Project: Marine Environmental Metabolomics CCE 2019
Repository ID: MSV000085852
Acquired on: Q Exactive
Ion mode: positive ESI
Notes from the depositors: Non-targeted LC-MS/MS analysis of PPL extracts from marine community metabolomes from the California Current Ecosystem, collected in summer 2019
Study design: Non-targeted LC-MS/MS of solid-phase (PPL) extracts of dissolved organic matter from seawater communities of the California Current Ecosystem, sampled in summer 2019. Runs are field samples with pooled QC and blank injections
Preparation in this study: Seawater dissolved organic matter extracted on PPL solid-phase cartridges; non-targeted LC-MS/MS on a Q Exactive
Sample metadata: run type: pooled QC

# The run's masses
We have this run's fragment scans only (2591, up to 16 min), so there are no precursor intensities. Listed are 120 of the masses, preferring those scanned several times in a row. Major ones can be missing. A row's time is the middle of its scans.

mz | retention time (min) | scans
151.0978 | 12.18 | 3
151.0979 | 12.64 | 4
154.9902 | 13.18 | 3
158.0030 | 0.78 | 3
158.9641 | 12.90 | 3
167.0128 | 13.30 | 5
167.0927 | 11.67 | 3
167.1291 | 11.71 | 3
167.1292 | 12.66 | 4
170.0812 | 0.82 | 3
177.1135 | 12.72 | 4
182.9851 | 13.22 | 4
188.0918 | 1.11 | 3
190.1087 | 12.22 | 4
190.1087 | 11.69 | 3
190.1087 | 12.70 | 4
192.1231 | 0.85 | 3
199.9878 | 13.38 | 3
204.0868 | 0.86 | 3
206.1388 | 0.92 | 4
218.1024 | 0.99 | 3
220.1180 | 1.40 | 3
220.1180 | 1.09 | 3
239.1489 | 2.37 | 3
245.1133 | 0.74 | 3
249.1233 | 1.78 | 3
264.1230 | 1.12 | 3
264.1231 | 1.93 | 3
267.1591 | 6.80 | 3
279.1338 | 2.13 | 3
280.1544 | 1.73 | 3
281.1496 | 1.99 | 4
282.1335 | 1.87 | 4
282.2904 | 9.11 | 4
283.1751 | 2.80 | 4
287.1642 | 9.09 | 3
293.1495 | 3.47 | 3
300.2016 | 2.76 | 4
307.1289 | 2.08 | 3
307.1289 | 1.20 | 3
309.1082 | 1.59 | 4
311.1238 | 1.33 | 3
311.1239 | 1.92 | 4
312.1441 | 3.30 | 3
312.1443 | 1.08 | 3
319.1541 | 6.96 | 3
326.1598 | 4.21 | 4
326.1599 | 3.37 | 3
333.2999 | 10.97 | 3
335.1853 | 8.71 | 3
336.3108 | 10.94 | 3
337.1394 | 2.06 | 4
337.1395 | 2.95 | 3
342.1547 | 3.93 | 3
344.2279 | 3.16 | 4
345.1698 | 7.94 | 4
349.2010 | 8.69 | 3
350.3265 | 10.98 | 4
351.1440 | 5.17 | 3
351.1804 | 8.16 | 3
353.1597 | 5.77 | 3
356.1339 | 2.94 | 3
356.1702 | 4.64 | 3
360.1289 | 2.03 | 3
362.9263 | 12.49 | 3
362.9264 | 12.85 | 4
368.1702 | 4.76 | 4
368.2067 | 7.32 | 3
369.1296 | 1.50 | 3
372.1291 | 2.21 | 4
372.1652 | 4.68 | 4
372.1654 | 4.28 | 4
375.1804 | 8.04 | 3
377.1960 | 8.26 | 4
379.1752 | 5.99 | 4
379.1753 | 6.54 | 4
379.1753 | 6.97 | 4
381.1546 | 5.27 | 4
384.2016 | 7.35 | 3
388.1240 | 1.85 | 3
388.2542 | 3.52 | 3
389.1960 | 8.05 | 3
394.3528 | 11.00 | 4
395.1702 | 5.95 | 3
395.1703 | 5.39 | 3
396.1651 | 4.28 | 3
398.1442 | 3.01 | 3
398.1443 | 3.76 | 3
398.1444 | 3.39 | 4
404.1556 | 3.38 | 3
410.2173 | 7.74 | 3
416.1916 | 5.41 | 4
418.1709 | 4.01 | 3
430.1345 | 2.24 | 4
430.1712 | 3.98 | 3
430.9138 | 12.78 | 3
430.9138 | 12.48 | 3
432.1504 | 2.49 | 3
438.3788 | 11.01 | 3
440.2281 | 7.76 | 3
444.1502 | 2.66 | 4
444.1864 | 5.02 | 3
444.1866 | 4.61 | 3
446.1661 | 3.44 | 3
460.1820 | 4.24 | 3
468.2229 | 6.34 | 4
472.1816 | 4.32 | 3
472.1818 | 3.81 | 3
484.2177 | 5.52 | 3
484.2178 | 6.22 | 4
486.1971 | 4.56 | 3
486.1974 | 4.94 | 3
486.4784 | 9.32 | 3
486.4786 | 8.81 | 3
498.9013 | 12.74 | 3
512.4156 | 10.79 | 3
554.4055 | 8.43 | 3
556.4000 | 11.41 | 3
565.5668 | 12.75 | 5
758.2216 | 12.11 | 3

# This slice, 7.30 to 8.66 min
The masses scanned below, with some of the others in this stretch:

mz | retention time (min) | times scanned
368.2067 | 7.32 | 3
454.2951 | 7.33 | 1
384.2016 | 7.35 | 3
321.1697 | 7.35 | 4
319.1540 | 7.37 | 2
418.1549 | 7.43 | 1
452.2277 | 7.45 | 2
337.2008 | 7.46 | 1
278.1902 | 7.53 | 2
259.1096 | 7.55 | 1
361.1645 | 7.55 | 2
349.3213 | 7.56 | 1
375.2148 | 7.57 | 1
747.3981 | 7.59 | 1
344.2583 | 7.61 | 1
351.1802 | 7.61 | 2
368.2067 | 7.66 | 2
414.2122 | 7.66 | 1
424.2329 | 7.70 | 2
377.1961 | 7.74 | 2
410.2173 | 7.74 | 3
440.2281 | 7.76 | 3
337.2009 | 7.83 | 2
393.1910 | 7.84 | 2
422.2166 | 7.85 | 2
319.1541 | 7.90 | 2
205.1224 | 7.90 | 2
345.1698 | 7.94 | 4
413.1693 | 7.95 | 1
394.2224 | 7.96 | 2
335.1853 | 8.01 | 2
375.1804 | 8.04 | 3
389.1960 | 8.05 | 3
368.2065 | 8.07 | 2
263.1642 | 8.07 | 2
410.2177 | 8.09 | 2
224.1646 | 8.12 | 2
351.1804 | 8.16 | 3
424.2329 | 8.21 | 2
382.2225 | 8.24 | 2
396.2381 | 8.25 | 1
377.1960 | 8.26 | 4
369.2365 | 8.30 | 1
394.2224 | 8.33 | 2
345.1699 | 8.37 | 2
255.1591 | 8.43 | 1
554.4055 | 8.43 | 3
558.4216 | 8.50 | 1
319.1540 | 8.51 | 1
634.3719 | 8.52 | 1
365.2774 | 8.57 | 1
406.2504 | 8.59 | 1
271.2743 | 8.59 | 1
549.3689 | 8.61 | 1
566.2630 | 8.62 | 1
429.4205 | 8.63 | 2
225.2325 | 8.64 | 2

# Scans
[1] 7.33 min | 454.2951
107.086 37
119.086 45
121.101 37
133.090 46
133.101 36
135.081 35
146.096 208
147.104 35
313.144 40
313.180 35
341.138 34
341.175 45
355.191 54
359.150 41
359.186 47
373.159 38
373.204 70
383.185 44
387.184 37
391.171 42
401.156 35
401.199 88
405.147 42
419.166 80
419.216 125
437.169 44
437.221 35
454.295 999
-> Best ion formula, uncertain: C28H40NO4+.

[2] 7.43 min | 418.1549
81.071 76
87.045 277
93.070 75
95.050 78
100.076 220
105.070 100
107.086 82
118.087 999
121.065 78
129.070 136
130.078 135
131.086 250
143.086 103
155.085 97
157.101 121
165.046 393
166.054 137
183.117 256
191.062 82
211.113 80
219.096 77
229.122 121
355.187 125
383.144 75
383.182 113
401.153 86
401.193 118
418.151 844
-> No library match. No formula scored well. By mass alone: 143.086 C11H11+, 131.086 C10H11+, 129.070 C10H9+, 121.065 C8H9O+, 118.087 C5H12NO2+, 107.086 C8H11+, 105.070 C8H9+, 100.076 C5H10NO+, 95.050 C6H7O+, 93.070 C7H9+, 87.045 C4H7O2+, 81.071 C6H9+.

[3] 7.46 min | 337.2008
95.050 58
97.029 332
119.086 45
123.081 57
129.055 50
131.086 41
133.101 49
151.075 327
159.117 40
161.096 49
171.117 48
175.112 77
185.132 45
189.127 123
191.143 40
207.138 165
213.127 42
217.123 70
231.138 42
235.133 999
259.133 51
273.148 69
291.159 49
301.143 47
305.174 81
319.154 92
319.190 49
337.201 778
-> C19H29O5+; most likely C19H28O5 as [M+H]+. No structure assigned.
Fragment ions:
337.201: C19H29O5+ (precursor)
259.133: C16H19O3+
235.133: C14H19O3+
231.138: C15H19O2+
217.123: C14H17O2+
207.138: C13H19O2+
189.127: C13H17O+
185.132: C14H17+
175.112: C12H15O+
171.117: C13H15+
161.096: C11H13O+
159.117: C12H15+
151.075: C9H11O2+
131.086: C10H11+
129.055: C6H9O3+
123.081: C8H11O+
119.086: C9H11+
97.029: C5H5O2+
95.050: C6H7O+

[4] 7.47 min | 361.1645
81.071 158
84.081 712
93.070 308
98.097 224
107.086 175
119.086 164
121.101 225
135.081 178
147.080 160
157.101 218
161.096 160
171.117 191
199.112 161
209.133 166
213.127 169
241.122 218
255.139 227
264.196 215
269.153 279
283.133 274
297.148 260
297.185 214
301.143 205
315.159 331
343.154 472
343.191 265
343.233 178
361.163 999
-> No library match. No formula scored well. Mass differences fit C2H4O2 to 301.143, C6H10O5 to 199.112. By mass alone: 171.117 C13H15+, 135.081 C9H11O+, 121.101 C9H13+, 119.086 C9H11+, 107.086 C8H11+, 98.097 C6H12N+, 93.070 C7H9+, 84.081 C5H10N+, 81.071 C6H9+.

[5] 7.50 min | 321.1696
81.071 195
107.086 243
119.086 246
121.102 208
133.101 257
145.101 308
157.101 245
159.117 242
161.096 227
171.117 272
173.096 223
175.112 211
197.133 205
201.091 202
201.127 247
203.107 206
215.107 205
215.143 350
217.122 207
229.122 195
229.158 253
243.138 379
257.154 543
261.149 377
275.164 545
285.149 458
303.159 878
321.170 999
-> C18H25O5+; most likely C18H24O5 as [M+H]+. No structure assigned.
Fragment ions:
321.170: C18H25O5+ (precursor)
303.159: C18H23O4+
285.149: C18H21O3+
261.149: C16H21O3+
257.154: C17H21O2+
243.138: C16H19O2+
217.122: C14H17O2+
215.143: C15H19O+
215.107: C14H15O2+
203.107: C13H15O2+
201.127: C14H17O+
201.091: C13H13O2+
197.133: C15H17+
175.112: C12H15O+
173.096: C12H13O+
171.117: C13H15+
161.096: C11H13O+
159.117: C12H15+
157.101: C12H13+
121.102: C9H13+
119.086: C9H11+
107.086: C8H11+
81.071: C6H9+

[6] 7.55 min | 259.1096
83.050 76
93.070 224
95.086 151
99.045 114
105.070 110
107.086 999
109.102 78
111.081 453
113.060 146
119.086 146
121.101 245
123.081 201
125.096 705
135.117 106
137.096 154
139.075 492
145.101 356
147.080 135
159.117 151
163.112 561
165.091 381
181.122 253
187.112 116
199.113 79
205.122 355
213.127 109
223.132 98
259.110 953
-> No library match. No formula scored well. By mass alone: 159.117 C12H15+, 137.096 C9H13O+, 135.117 C10H15+, 125.096 C8H13O+, 123.081 C8H11O+, 121.101 C9H13+, 119.086 C9H11+, 113.060 C6H9O2+, 111.081 C7H11O+, 109.102 C8H13+, 107.086 C8H11+, 105.070 C8H9+, 99.045 C5H7O2+, 95.086 C7H11+, 93.070 C7H9+, 83.050 C5H7O+.

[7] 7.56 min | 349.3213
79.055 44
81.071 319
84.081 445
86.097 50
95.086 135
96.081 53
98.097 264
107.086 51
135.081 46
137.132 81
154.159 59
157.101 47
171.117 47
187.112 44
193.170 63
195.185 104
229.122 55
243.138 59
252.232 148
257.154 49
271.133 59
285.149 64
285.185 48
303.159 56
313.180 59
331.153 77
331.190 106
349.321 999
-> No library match. Formula candidates: C22H41N2O+, score 0.58. The first would be C22H40N2O as [M+H]+. Assuming C22H41N2O+: peaks explained: 195.185 C12H23N2+, 193.170 C12H21N2+, 187.112 C13H15O+, 171.117 C13H15+, 157.101 C12H13+, 154.159 C10H20N+, 137.132 C10H17+, 135.081 C9H11O+, 107.086 C8H11+, 98.097 C6H12N+, 96.081 C6H10N+, 95.086 C7H11+, 86.097 C5H12N+, 84.081 C5H10N+, 81.071 C6H9+, 79.055 C6H7+.

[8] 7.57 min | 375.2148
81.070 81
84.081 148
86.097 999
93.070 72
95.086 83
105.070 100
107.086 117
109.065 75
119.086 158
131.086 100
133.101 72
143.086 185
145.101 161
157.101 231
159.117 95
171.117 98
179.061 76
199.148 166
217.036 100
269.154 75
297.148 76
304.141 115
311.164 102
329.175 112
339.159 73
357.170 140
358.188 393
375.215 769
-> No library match. Formula candidates: C18H35N2O2S2+, score 0.15. Mass differences fit C2H6O to 329.175. By mass alone: 159.117 C12H15+, 157.101 C12H13+, 143.086 C11H11+, 131.086 C10H11+, 119.086 C9H11+, 109.065 C7H9O+, 107.086 C8H11+, 105.070 C8H9+, 95.086 C7H11+, 93.070 C7H9+, 86.097 C5H12N+, 84.081 C5H10N+, 81.070 C6H9+.

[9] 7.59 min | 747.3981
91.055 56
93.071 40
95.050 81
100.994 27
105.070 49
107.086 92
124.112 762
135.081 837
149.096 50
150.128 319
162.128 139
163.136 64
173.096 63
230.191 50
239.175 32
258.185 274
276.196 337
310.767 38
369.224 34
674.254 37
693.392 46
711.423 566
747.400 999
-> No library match. No formula scored well. Mass differences fit HCl to 711.423. By mass alone: 162.128 C11H16N+, 150.128 C10H16N+, 135.081 C9H11O+, 124.112 C8H14N+, 107.086 C8H11+, 105.070 C8H9+, 95.050 C6H7O+, 91.055 C7H7+.

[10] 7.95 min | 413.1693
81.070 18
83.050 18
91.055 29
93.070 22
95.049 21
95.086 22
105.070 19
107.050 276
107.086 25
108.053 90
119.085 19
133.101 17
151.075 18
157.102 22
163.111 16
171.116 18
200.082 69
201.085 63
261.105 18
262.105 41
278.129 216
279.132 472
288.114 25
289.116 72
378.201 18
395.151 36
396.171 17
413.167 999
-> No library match. No formula scored well. By mass alone: 107.086 C8H11+, 107.050 C7H7O+, 91.055 C7H7+.

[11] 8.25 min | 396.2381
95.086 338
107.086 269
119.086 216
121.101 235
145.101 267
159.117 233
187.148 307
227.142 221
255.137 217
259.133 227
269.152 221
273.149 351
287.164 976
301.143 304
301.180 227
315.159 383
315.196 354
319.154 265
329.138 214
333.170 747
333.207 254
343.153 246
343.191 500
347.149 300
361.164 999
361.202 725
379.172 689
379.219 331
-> C21H34NO6+; most likely C21H30O6 as [M+NH4]+. No structure assigned.
Fragment ions:
361.202: C21H29O5+
343.191: C21H27O4+
333.207: C20H29O4+
319.154: C18H23O5+
315.196: C20H27O3+
287.164: C18H23O3+
187.148: C14H19+
159.117: C12H15+
121.101: C9H13+
119.086: C9H11+
107.086: C8H11+
95.086: C7H11+

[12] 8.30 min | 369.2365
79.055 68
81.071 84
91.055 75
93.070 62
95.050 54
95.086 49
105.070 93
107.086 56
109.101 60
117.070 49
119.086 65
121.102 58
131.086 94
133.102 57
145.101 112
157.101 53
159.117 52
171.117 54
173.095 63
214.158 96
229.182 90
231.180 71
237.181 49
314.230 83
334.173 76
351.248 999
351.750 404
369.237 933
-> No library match. No formula scored well. By mass alone: 171.117 C13H15+, 159.117 C12H15+, 157.101 C12H13+, 131.086 C10H11+, 121.102 C9H13+, 119.086 C9H11+, 109.101 C8H13+, 107.086 C8H11+, 105.070 C8H9+, 95.050 C6H7O+, 93.070 C7H9+, 91.055 C7H7+, 81.071 C6H9+, 79.055 C6H7+.

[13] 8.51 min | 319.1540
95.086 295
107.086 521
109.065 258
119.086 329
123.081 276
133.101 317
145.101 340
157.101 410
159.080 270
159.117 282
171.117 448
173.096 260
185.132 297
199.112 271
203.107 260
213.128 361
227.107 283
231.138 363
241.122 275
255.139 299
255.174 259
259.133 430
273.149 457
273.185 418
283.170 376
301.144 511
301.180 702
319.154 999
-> Composition C18H23O5+; not identified further.
Chance of each structure for C18H22O5 [M+H]+:
Laurycolactone A, CC1=CC(=O)C2(C)C1CC(=O)C1(C)C3C(=O)OC(C3C)C(O)C21, p=0.13
3-hydroxy-5,17-dioxo-4,5-secoestra-2,10-diene-3-oic acid, CC12CCC3C(=CC=C(O)C(=O)O)C(=O)CCC3C1CCC2=O, p=0.06
CC12CCC3C(CCC45OC4C(=O)C4OC4C35O)C1CCC2=O, p=0.04
not listed, p=0.77
Fragment ions:
319.154: C18H23O5+ (precursor)
301.144: C18H21O4+
273.149: C17H21O3+
255.139: C17H19O2+
231.138: C15H19O2+
227.107: C15H15O2+
213.128: C15H17O+
203.107: C13H15O2+
199.112: C14H15O+
185.132: C14H17+
173.096: C12H13O+
171.117: C13H15+
159.117: C12H15+
159.080: C11H11O+
157.101: C12H13+
123.081: C8H11O+
119.086: C9H11+
109.065: C7H9O+
107.086: C8H11+
95.086: C7H11+

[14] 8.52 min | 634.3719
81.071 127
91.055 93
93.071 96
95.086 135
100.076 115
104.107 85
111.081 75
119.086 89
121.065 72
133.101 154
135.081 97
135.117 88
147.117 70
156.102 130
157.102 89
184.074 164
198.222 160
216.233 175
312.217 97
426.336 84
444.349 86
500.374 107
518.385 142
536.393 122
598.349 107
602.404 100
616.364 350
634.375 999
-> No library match. No formula scored well. Mass differences fit H2O to 616.364. By mass alone: 157.102 C12H13+, 156.102 C8H14NO2+, 147.117 C11H15+, 135.117 C10H15+, 135.081 C9H11O+, 121.065 C8H9O+, 119.086 C9H11+, 111.081 C7H11O+, 104.107 C5H14NO+, 100.076 C5H10NO+, 95.086 C7H11+, 93.071 C7H9+, 91.055 C7H7+, 81.071 C6H9+.

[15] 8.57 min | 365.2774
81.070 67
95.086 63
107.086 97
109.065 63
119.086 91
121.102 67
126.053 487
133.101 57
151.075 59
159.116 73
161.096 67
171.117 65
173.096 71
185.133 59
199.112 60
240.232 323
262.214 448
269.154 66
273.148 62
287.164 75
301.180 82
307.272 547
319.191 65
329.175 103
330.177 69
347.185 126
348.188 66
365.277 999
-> Best ion formula, uncertain: C19H38N2NaO3+. A better scan would help confirm this.
Fragment ions:
365.277: C19H38N2NaO3+ (precursor)
262.214: C15H29NNaO+
240.232: C15H30NO+
185.133: C14H17+
173.096: C12H13O+
171.117: C13H15+
161.096: C11H13O+
151.075: C9H11O2+
126.053: C4H9NNaO2+
121.102: C9H13+
119.086: C9H11+
109.065: C7H9O+
107.086: C8H11+
95.086: C7H11+
81.070: C6H9+

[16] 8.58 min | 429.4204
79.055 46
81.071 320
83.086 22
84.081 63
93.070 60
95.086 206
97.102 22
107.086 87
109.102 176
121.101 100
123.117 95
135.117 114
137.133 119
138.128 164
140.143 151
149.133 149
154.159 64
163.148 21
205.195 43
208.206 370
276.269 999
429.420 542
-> Composition C29H53N2+; not identified further.
Fragment ions:
429.420: C29H53N2+ (precursor)
208.206: C14H26N+
205.195: C15H25+
154.159: C10H20N+
149.133: C11H17+
140.143: C9H18N+
138.128: C9H16N+
137.133: C10H17+
135.117: C10H15+
123.117: C9H15+
121.101: C9H13+
109.102: C8H13+
107.086: C8H11+
95.086: C7H11+
93.070: C7H9+
84.081: C5H10N+
81.071: C6H9+
79.055: C6H7+

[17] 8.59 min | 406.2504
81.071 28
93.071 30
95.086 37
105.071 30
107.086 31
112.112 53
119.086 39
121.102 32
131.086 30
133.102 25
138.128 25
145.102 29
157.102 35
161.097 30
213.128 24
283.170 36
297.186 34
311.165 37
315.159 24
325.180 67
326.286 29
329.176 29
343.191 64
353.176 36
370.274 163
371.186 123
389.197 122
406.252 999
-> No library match. No formula scored well. Mass differences fit HPO3 to 326.286. By mass alone: 157.102 C12H13+, 138.128 C9H16N+, 131.086 C10H11+, 121.102 C9H13+, 119.086 C9H11+, 112.112 C7H14N+, 107.086 C8H11+, 105.071 C8H9+, 95.086 C7H11+, 93.071 C7H9+, 81.071 C6H9+.

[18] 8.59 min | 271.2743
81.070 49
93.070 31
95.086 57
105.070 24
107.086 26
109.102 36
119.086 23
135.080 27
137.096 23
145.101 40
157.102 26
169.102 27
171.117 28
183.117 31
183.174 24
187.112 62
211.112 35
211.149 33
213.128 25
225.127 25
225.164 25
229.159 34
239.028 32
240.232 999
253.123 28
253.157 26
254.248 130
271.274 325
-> [M+H]+ of C16H34N2O; a weak lead is N-[3-(methylamino)propyl]dodecanamide, CCCCCCCCCCCC(=O)NCCCNC or something close to it.
Fragment ions:
271.274: C16H35N2O+ (precursor)
254.248: C16H32NO+
240.232: C15H30NO+
95.086: C7H11+
81.070: C6H9+

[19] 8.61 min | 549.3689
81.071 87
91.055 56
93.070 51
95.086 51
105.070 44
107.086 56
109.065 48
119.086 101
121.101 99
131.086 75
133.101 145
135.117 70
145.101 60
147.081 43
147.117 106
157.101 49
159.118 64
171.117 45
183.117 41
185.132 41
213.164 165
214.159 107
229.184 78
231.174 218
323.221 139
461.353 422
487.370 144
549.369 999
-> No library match. No formula scored well. By mass alone: 171.117 C13H15+, 159.118 C12H15+, 157.101 C12H13+, 135.117 C10H15+, 131.086 C10H11+, 121.101 C9H13+, 119.086 C9H11+, 109.065 C7H9O+, 107.086 C8H11+, 105.070 C8H9+, 95.086 C7H11+, 93.070 C7H9+, 91.055 C7H7+, 81.071 C6H9+.

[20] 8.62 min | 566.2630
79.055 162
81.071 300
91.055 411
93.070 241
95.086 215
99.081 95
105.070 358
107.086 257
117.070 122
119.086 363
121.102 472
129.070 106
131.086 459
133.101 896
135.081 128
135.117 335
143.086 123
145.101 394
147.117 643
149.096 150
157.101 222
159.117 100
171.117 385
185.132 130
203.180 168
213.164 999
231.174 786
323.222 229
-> A weak lead: SQMG 16:4, C25H40O11S, [M+NH4]+.
Fragment ions:
231.174: C16H23O+
213.164: C16H21+
203.180: C15H23+
185.132: C14H17+
171.117: C13H15+
159.117: C12H15+
157.101: C12H13+
149.096: C10H13O+
147.117: C11H15+
143.086: C11H11+
135.117: C10H15+
135.081: C9H11O+
131.086: C10H11+
129.070: C10H9+
121.102: C9H13+
119.086: C9H11+
117.070: C9H9+
107.086: C8H11+
105.070: C8H9+
99.081: C6H11O+
95.086: C7H11+
93.070: C7H9+
91.055: C7H7+
81.071: C6H9+
79.055: C6H7+

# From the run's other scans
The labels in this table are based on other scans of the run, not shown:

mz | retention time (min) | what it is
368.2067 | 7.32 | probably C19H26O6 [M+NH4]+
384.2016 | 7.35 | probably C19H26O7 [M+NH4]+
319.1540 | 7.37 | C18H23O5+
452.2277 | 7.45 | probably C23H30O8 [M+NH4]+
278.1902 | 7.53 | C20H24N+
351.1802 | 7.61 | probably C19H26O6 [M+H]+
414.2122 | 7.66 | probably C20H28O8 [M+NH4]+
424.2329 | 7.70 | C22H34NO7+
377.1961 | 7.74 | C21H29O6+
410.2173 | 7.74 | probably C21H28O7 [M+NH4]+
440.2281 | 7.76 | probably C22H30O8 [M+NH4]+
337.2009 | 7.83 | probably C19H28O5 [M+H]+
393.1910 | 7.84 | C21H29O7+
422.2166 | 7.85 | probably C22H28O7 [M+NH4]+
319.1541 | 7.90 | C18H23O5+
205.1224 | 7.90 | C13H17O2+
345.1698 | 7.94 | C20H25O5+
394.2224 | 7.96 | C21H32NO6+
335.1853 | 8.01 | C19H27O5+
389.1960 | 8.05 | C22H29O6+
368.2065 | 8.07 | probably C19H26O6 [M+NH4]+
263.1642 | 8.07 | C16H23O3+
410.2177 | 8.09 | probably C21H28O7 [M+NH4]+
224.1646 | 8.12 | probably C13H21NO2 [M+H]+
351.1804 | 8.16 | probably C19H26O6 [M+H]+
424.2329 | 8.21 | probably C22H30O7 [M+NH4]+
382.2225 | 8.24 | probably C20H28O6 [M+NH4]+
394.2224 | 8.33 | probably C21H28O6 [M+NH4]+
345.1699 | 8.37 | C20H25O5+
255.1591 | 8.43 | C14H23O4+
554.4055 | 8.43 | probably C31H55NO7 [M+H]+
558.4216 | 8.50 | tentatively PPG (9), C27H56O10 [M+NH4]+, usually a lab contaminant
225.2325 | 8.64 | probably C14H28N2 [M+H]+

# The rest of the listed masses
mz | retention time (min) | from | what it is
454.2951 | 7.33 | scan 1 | tentatively C28H40NO4+
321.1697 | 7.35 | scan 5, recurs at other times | probably C18H24O5 [M+H]+ (perhaps background, or a peak's tail)
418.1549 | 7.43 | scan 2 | no label
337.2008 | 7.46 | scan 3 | probably C19H28O5 [M+H]+
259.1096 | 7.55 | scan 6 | no label
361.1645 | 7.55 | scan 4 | no label
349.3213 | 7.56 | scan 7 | no label
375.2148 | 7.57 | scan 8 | no label
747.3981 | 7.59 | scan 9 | no label
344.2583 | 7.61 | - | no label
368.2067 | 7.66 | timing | probably [M+NH4]+ of the molecule that gives 351.1802 (C19H26O6)
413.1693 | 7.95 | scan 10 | no label
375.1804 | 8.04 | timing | probably [M+H-H2O]+ of the molecule that gives 410.2177 (C21H28O7)
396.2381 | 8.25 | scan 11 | probably C21H30O6 [M+NH4]+
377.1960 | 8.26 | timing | probably [M+H]+ of the molecule that gives 394.2224 (C21H28O6)
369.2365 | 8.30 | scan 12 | no label
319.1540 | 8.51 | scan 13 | C18H23O5+
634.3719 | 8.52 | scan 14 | no label
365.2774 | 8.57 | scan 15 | tentatively C19H38N2NaO3+
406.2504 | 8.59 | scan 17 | no label
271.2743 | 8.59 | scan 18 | tentatively N-[3-(methylamino)propyl]dodecanamide or an isomer, C16H34N2O [M+H]+, usually a lab contaminant
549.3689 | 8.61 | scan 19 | no label
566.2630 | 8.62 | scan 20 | tentatively SQMG 16:4, C25H40O11S [M+NH4]+
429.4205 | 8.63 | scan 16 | C29H53N2+

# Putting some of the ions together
- At 7.61 min, 2 masses probably come from one molecule, C19H26O6: 351.1802 [M+H]+ and 368.2067 [M+NH4]+.
- At 8.09 min, 2 masses probably come from one molecule, C21H28O7: 410.2177 [M+NH4]+ and 375.1804 [M+H-H2O]+.
- At 8.33 min, 2 masses probably come from one molecule, C21H28O6: 394.2224 [M+NH4]+ and 377.1960 [M+H]+.